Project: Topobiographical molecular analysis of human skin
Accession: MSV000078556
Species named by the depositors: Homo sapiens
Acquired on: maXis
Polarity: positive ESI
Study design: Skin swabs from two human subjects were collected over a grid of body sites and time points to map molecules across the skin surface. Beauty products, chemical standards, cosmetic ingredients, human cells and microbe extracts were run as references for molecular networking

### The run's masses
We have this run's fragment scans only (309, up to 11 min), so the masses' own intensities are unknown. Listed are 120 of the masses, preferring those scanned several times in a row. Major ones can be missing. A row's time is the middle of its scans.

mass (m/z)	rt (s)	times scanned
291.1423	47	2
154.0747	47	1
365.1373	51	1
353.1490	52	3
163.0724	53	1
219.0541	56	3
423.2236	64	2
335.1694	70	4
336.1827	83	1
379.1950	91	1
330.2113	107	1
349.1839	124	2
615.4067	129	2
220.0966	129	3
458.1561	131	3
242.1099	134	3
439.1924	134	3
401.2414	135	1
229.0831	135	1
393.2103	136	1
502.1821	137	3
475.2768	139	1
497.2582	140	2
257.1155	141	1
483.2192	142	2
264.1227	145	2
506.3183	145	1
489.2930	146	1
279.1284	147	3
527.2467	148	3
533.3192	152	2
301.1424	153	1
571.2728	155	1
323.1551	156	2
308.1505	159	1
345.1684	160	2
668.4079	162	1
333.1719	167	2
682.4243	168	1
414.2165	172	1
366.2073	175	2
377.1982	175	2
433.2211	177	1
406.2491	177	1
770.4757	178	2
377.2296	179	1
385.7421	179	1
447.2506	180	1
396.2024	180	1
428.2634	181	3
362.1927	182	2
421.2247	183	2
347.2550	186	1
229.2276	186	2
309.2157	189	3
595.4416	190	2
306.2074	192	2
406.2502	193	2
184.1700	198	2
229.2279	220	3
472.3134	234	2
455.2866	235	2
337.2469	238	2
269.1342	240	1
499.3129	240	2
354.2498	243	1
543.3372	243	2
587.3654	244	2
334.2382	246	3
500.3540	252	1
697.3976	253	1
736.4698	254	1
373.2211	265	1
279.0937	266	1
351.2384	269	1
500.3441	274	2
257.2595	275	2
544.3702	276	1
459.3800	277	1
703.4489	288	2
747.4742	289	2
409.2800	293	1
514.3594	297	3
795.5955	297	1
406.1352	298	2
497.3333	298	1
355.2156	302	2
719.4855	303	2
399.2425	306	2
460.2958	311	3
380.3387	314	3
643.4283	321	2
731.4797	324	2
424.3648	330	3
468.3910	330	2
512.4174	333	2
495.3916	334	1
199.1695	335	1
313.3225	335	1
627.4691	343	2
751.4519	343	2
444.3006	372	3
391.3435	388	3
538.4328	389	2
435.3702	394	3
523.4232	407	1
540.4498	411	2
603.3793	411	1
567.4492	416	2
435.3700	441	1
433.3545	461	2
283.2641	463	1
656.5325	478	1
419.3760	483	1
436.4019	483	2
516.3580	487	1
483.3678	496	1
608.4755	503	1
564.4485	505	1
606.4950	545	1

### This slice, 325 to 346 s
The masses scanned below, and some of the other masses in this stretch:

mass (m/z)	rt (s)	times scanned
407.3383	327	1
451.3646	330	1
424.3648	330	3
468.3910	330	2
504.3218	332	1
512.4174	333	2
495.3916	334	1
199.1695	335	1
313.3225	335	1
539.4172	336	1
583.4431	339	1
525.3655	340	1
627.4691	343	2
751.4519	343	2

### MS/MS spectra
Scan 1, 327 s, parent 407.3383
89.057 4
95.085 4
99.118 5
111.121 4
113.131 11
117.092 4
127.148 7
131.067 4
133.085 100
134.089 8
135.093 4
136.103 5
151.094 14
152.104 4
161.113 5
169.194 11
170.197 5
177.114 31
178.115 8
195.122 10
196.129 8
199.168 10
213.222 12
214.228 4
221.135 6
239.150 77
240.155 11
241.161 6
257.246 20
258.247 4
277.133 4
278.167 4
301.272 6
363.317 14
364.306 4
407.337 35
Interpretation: Tentatively Laureth-5, CCCCCCCCCCCCOCCOCCOCCOCCOCCO or a related isomer (C22H46O6, [M+H]+). Likely class: Organooxygen compounds.
Fragment ions:
407.337 C22H47O6+ precursor
301.272 C18H37O3+
257.246 C16H33O2+
239.150 C10H23O6+
221.135 C10H21O5+
213.222 C14H29O+
199.168 C12H23O2+
195.122 C8H19O5+
169.194 C12H25+
151.094 C6H15O4+
127.148 C9H19+
117.092 C6H13O2+
113.131 C8H17+
99.118 C7H15+
95.085 C7H11+

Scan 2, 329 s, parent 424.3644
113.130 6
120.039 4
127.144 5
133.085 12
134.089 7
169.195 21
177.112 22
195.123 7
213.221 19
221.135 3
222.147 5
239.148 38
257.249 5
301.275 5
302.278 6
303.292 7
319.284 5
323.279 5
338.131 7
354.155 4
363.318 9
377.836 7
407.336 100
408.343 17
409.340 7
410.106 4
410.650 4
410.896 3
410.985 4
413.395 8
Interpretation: Elutes with scan 1, and the two masses fit one molecule, C22H46O6, as [M+H]+ there and [M+NH4]+ here. [M+NH4]+ of C22H46O6; probably Laureth-5, CCCCCCCCCCCCOCCOCCOCCOCCOCCO or a near isomer.
Fragment ions:
407.336 C22H47O6+
319.284 C18H39O4+
239.148 C10H23O6+
213.221 C14H29O+
195.123 C8H19O5+
169.195 C12H25+

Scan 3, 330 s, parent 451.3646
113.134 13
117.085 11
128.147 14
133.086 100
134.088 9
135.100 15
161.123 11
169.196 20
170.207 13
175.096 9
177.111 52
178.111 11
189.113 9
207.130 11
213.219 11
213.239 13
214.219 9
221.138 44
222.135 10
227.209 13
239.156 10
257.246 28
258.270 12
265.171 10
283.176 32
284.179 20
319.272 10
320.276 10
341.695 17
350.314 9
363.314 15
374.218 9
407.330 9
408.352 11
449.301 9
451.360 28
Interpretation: C24H51O7+; most likely C24H50O7 as [M+H]+. No structure assigned.
Structure candidates for C24H50O7 [M+H]+, most likely first:
Hexaethylene glycol monododecyl ether, CCCCCCCCCCCCOCCOCCOCCOCCOCCOCCO (0.38)
CCCCCCCCOCCOCCOCCOCCOCCOCCCCCCO (0.08)
CCCCCCCCCCCCC(O)COCCOCCOCCOCCOCCO (0.05)
CCCCCCCC(CCCC)OCCOCCOCCOCCOCCOCCO (0.03)
none of these (0.46)
Fragment ions:
451.360 C24H51O7+ precursor
407.330 C22H47O6+
283.176 C12H27O7+
257.246 C16H33O2+
213.219 C14H29O+
189.113 C9H17O4+
175.096 C8H15O4+
169.196 C12H25+
135.100 C6H15O3+

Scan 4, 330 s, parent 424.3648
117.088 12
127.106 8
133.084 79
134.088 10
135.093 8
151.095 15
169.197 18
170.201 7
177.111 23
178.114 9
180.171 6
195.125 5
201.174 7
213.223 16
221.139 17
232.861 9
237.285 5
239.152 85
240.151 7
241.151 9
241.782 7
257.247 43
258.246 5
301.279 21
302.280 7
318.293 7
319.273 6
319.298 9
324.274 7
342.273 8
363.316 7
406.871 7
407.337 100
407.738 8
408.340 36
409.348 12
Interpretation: Appears at about the same time as scan 1, and together they fit one molecule, C22H46O6, as [M+H]+ there and [M+NH4]+ here. Tentatively Laureth-5, CCCCCCCCCCCCOCCOCCOCCOCCOCCO or a related isomer (C22H46O6, [M+NH4]+).

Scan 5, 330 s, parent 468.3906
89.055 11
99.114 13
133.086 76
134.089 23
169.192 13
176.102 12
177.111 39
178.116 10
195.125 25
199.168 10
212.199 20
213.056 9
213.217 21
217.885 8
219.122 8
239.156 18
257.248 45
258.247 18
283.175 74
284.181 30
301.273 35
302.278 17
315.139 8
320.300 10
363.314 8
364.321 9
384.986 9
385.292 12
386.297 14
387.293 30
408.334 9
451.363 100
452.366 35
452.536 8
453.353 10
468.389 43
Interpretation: Comes out with scan 3, and together they fit one molecule, C24H50O7, as [M+H]+ there and [M+NH4]+ here. The ion is then C24H54NO7+.
Fragment ions:
468.389 C24H54NO7+ precursor
451.363 C24H51O7+
408.334 C21H46NO6+
364.321 C23H42NO2+
283.175 C12H27O7+
257.248 C16H33O2+
219.122 C10H19O5+
212.199 C13H26NO+
199.168 C12H23O2+

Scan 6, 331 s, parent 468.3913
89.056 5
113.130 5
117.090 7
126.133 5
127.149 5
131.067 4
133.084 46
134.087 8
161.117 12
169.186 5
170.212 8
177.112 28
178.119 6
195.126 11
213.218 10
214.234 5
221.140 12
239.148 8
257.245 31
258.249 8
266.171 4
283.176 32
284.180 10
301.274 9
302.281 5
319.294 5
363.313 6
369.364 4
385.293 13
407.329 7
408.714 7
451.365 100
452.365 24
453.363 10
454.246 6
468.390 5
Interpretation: Elutes with scan 3, and the two masses fit one molecule, C24H50O7, as [M+H]+ there and [M+NH4]+ here. Tentatively Hexaethylene glycol monododecyl ether, CCCCCCCCCCCCOCCOCCOCCOCCOCCOCCO or a related isomer (C24H50O7, [M+NH4]+).
Fragment ions:
468.390 C24H54NO7+ precursor
451.365 C24H51O7+
319.294 C22H39O+
283.176 C12H27O7+
257.245 C16H33O2+
239.148 C10H23O6+
213.218 C14H29O+
161.117 C8H17O3+
127.149 C9H19+
117.090 C6H13O2+

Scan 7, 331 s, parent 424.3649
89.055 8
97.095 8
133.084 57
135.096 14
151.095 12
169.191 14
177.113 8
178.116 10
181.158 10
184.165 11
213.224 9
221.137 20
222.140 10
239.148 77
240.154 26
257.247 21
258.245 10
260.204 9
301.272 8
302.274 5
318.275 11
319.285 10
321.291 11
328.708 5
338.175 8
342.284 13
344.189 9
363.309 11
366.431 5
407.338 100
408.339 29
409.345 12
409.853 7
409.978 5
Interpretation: Comes out with scan 1, and together they fit one molecule, C22H46O6, as [M+H]+ there and [M+NH4]+ here. Tentatively Laureth-5, CCCCCCCCCCCCOCCOCCOCCOCCOCCO or a related isomer (C22H46O6, [M+NH4]+).
Fragment ions:
407.338 C22H47O6+
363.309 C20H43O5+
239.148 C10H23O6+
181.158 C12H21O+
151.095 C6H15O4+

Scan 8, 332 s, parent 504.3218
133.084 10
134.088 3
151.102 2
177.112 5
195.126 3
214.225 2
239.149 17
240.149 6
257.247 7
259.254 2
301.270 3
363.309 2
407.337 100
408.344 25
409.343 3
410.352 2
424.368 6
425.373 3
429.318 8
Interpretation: Tentatively C12-alkyl-5-ethoxy-sulfate, CCCCCCCCCCCCOCCOCCOCCOCCOCCOS(=O)(=O)O or a related isomer (C22H46O9S, [M+NH4]+).
Fragment ions:
407.337 C22H47O6+
257.247 C16H33O2+
239.149 C10H23O6+
133.084 C6H13O3+

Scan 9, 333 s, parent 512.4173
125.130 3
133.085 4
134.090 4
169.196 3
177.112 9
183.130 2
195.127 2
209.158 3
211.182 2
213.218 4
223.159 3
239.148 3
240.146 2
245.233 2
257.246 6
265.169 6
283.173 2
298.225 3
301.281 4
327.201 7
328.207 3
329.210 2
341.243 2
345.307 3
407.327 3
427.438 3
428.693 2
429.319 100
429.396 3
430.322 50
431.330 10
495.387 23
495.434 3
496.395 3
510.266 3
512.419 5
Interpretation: Tentative composition C26H58NO8+. Another ion of the same compound would help confirm this. Much of the strong signal is not assigned to this ion.

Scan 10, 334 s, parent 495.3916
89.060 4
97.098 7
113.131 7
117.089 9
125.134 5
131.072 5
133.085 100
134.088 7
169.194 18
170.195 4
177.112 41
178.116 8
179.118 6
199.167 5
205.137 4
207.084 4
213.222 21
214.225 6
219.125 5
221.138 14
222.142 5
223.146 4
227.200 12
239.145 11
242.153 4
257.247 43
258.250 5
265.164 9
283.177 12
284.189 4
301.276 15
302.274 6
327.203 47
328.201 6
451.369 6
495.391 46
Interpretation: C26H55O8+; most likely C26H54O8 as [M+H]+. No structure assigned. Likely class: Organooxygen compounds.
Fragment ions:
495.391 C26H55O8+ precursor
327.203 C14H31O8+
301.276 C18H37O3+
265.164 C12H25O6+
257.247 C16H33O2+
239.145 C10H23O6+
227.200 C14H27O2+
223.146 C17H19+
221.138 C10H21O5+
213.222 C14H29O+
207.084 C8H15O6+
199.167 C12H23O2+
169.194 C12H25+
133.085 C6H13O3+
117.089 C6H13O2+
113.131 C8H17+
89.060 C4H9O2+

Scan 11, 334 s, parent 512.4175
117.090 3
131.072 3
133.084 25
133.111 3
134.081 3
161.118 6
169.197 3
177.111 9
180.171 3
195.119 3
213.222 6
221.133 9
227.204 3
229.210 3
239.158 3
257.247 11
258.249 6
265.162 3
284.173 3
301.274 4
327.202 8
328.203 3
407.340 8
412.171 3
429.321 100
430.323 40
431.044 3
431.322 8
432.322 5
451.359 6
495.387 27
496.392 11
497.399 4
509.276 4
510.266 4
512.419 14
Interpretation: Appears at about the same time as scan 10, and together they fit one molecule, C26H54O8, as [M+H]+ there and [M+NH4]+ here. That would make the ion C26H58NO8+.

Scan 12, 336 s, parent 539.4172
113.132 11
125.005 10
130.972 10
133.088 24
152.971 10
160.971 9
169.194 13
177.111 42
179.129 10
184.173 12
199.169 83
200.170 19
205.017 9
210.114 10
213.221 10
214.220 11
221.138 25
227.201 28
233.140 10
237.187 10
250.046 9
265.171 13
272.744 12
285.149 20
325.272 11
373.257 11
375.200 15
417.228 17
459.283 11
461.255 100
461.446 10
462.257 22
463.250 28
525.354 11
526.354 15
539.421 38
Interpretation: Tentative composition C28H59O9+. Much of the strong signal is not assigned to this ion.

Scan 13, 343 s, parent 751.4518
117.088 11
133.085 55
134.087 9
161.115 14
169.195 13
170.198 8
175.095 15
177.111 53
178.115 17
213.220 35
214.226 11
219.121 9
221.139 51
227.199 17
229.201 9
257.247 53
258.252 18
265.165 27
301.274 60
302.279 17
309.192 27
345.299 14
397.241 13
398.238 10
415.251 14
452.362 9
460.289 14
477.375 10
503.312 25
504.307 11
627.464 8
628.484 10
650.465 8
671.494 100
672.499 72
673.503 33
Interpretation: Tentative composition C34H71O15S+.
Fragment ions:
671.494 C34H71O12+
627.464 C32H67O11+
477.375 C26H53O7+
415.251 C18H39O10+
345.299 C20H41O4+
309.192 C14H29O7+
301.274 C18H37O3+
265.165 C12H25O6+
257.247 C16H33O2+
227.199 C14H27O2+
221.139 C10H21O5+
213.220 C14H29O+
175.095 C8H15O4+
169.195 C12H25+
161.115 C8H17O3+
133.085 C6H13O3+

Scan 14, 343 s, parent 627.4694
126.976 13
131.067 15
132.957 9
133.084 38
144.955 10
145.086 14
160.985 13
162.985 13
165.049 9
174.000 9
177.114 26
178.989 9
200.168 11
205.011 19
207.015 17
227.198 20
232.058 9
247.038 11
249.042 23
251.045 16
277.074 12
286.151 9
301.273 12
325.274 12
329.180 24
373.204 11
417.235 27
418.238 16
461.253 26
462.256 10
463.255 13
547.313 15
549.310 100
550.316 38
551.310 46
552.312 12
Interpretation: Tentative composition C32H67O11+. The call may need more than this one scan. Much of the strong signal is not assigned to this ion.

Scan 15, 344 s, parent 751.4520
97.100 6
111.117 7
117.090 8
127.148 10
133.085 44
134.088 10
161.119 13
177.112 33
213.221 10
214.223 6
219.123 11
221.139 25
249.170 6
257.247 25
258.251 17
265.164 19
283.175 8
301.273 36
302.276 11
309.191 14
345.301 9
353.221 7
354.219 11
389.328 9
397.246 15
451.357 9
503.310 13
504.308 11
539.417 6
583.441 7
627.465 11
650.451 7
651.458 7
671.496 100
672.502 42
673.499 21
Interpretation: Tentative composition C34H71O15S+.
Fragment ions:
671.496 C34H71O12+
651.458 C34H67O11+
627.465 C32H67O11+
583.441 C30H63O10+
539.417 C28H59O9+
451.357 C24H51O7+
397.246 C29H33O+
389.328 C22H45O5+
353.221 C27H29+
345.301 C20H41O4+
309.191 C14H29O7+
301.273 C18H37O3+
283.175 C12H27O7+
265.164 C12H25O6+
257.247 C16H33O2+
249.170 C12H25O5+
221.139 C10H21O5+
219.123 C10H19O5+
213.221 C14H29O+
133.085 C6H13O3+
127.148 C9H19+
117.090 C6H13O2+
111.117 C8H15+
97.100 C7H13+

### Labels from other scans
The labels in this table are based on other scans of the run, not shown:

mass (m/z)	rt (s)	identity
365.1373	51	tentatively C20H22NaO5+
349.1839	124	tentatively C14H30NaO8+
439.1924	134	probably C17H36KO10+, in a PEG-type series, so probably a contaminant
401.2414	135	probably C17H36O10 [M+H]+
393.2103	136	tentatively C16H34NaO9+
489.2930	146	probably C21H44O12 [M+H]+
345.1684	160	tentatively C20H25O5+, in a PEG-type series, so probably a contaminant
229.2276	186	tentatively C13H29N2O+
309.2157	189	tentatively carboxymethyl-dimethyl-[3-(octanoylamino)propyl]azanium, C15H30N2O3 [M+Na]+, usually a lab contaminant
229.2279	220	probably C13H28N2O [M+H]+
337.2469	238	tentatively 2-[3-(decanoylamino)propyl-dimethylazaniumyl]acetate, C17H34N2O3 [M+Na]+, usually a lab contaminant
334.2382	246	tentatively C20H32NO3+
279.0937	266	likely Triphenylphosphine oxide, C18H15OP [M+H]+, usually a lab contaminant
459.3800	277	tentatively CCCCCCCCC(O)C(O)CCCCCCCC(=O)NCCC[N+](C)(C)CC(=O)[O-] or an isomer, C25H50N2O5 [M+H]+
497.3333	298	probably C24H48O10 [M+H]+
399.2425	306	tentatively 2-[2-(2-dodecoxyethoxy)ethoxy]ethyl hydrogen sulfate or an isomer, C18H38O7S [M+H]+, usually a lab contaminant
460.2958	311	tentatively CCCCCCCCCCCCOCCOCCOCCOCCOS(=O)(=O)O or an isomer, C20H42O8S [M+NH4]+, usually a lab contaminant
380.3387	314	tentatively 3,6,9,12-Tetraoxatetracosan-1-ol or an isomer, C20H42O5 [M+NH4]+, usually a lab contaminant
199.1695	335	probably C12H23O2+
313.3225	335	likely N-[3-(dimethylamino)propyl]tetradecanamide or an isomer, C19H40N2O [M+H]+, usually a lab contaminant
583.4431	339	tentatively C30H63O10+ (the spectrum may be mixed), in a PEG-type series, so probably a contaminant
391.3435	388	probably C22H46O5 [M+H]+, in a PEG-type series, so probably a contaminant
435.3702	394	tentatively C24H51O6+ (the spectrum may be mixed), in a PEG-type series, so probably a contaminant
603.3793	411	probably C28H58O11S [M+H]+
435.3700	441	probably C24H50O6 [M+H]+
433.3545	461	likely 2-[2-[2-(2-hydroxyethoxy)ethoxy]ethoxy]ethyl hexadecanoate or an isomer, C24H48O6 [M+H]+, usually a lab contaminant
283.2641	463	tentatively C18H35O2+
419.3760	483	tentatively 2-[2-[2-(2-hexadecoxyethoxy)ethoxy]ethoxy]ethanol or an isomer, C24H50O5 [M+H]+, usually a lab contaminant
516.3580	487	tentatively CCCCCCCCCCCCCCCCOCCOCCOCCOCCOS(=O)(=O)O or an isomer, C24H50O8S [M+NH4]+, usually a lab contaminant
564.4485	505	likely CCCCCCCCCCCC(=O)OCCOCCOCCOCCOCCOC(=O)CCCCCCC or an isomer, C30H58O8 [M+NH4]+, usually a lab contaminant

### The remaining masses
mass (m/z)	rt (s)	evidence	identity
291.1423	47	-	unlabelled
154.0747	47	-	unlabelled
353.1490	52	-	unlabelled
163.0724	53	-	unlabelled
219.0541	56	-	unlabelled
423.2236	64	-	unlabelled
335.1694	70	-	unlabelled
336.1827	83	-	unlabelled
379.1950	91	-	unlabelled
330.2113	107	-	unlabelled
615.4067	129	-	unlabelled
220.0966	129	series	probably an ethoxylated polymer, one of a series 44.026 Da apart in neutral mass
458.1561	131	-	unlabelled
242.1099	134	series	probably an ethoxylated polymer, one of a series 44.026 Da apart in neutral mass
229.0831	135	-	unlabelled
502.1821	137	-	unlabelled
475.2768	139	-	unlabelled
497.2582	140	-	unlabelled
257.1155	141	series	probably an ethoxylated polymer, one of a series 44.026 Da apart in neutral mass
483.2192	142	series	probably an ethoxylated polymer, one of a series 44.026 Da apart in neutral mass
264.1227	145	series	probably an ethoxylated polymer, one of a series 44.026 Da apart in neutral mass
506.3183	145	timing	probably [M+NH4]+ of the molecule that gives 489.2930 (C21H44O12)
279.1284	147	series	probably an ethoxylated polymer, one of a series 44.026 Da apart in neutral mass
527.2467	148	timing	probably [M+K]+ of the molecule that gives 489.2930 (C21H44O12)
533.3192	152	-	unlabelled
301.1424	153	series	probably an ethoxylated polymer, one of a series 44.026 Da apart in neutral mass
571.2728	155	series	probably an ethoxylated polymer, one of a series 44.026 Da apart in neutral mass
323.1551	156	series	probably an ethoxylated polymer, one of a series 44.026 Da apart in neutral mass
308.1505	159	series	probably an ethoxylated polymer, one of a series 44.026 Da apart in neutral mass
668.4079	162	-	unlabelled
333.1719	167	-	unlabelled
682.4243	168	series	probably an ethoxylated polymer, one of a series 44.026 Da apart in neutral mass
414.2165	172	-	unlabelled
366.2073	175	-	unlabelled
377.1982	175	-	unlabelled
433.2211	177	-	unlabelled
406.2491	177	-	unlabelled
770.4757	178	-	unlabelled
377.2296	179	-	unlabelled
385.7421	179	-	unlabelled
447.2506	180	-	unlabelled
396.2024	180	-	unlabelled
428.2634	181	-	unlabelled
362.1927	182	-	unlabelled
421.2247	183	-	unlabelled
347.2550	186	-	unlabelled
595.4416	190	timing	probably [2M+Na]+ of the molecule that gives 309.2157 (C15H30N2O3), usually a lab contaminant
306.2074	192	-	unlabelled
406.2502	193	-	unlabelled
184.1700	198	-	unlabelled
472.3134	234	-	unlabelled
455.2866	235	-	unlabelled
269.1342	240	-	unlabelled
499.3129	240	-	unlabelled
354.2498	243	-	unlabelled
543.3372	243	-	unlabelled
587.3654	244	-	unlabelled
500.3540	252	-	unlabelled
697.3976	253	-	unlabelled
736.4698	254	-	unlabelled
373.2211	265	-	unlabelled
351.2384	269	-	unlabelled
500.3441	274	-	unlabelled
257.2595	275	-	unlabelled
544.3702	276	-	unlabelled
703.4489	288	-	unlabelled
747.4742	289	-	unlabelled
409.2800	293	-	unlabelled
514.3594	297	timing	probably [M+NH4]+ of the molecule that gives 497.3333 (C24H48O10)
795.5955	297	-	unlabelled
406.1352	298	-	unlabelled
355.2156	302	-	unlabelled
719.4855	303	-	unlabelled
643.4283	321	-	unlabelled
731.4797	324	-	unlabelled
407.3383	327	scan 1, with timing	probably [M+H]+ of the molecule that gives 424.3648 (likely Laureth-5 or an isomer), usually a lab contaminant
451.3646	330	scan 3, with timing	probably [M+H]+ of the molecule that gives 468.3910 (tentatively Hexaethylene glycol monododecyl ether or an isomer), usually a lab contaminant
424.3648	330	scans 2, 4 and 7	likely Laureth-5 or an isomer, C22H46O6 [M+NH4]+, usually a lab contaminant
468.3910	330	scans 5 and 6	tentatively Hexaethylene glycol monododecyl ether or an isomer, C24H50O7 [M+NH4]+, usually a lab contaminant
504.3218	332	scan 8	tentatively C12-alkyl-5-ethoxy-sulfate or an isomer, C22H46O9S [M+NH4]+, usually a lab contaminant
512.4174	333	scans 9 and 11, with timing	probably [M+NH4]+ of the molecule that gives 495.3916 (C26H54O8), in a PEG-type series, so probably a contaminant
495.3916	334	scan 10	probably C26H54O8 [M+H]+, in a PEG-type series, so probably a contaminant
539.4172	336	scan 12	tentatively C28H59O9+ (the spectrum may be mixed), in a PEG-type series, so probably a contaminant
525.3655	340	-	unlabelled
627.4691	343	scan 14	tentatively C32H67O11+ (the spectrum may be mixed), in a PEG-type series, so probably a contaminant
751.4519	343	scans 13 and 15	tentatively C34H71O15S+
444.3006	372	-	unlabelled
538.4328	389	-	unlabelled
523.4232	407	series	probably an ethoxylated polymer, one of a series 44.026 Da apart in neutral mass
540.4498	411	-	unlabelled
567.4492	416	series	probably an ethoxylated polymer, one of a series 44.026 Da apart in neutral mass
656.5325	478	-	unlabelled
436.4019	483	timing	probably [M+NH4]+ of the molecule that gives 419.3760 (C24H50O5), usually a lab contaminant
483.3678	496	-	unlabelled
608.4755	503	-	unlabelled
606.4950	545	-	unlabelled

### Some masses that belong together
- At 146 s, 3 masses probably come from one molecule, C21H44O12: 489.2930 [M+H]+, 506.3183 [M+NH4]+ and 527.2467 [M+K]+.
- At 189 s, 2 masses probably come from one molecule, tentatively carboxymethyl-dimethyl-[3-(octanoylamino)propyl]azanium (C15H30N2O3), usually a lab contaminant: 309.2157 [M+Na]+ and 595.4416 [2M+Na]+.
- At 298 s, 2 masses probably come from one molecule, C24H48O10: 497.3333 [M+H]+ and 514.3594 [M+NH4]+.
- At 330 s, 2 masses probably come from one molecule, likely Laureth-5 or an isomer (C22H46O6), usually a lab contaminant: 424.3648 [M+NH4]+ and 407.3383 [M+H]+.
- At 330 s, 2 masses probably come from one molecule, tentatively Hexaethylene glycol monododecyl ether or an isomer (C24H50O7), usually a lab contaminant: 468.3910 [M+NH4]+ and 451.3646 [M+H]+.
- At 334 s, 2 masses probably come from one molecule, C26H54O8, in a PEG-type series, so probably a contaminant: 495.3916 [M+H]+ and 512.4174 [M+NH4]+.
- At 483 s, 2 masses probably come from one molecule, tentatively 2-[2-[2-(2-hexadecoxyethoxy)ethoxy]ethoxy]ethanol or an isomer (C24H50O5), usually a lab contaminant: 419.3760 [M+H]+ and 436.4019 [M+NH4]+.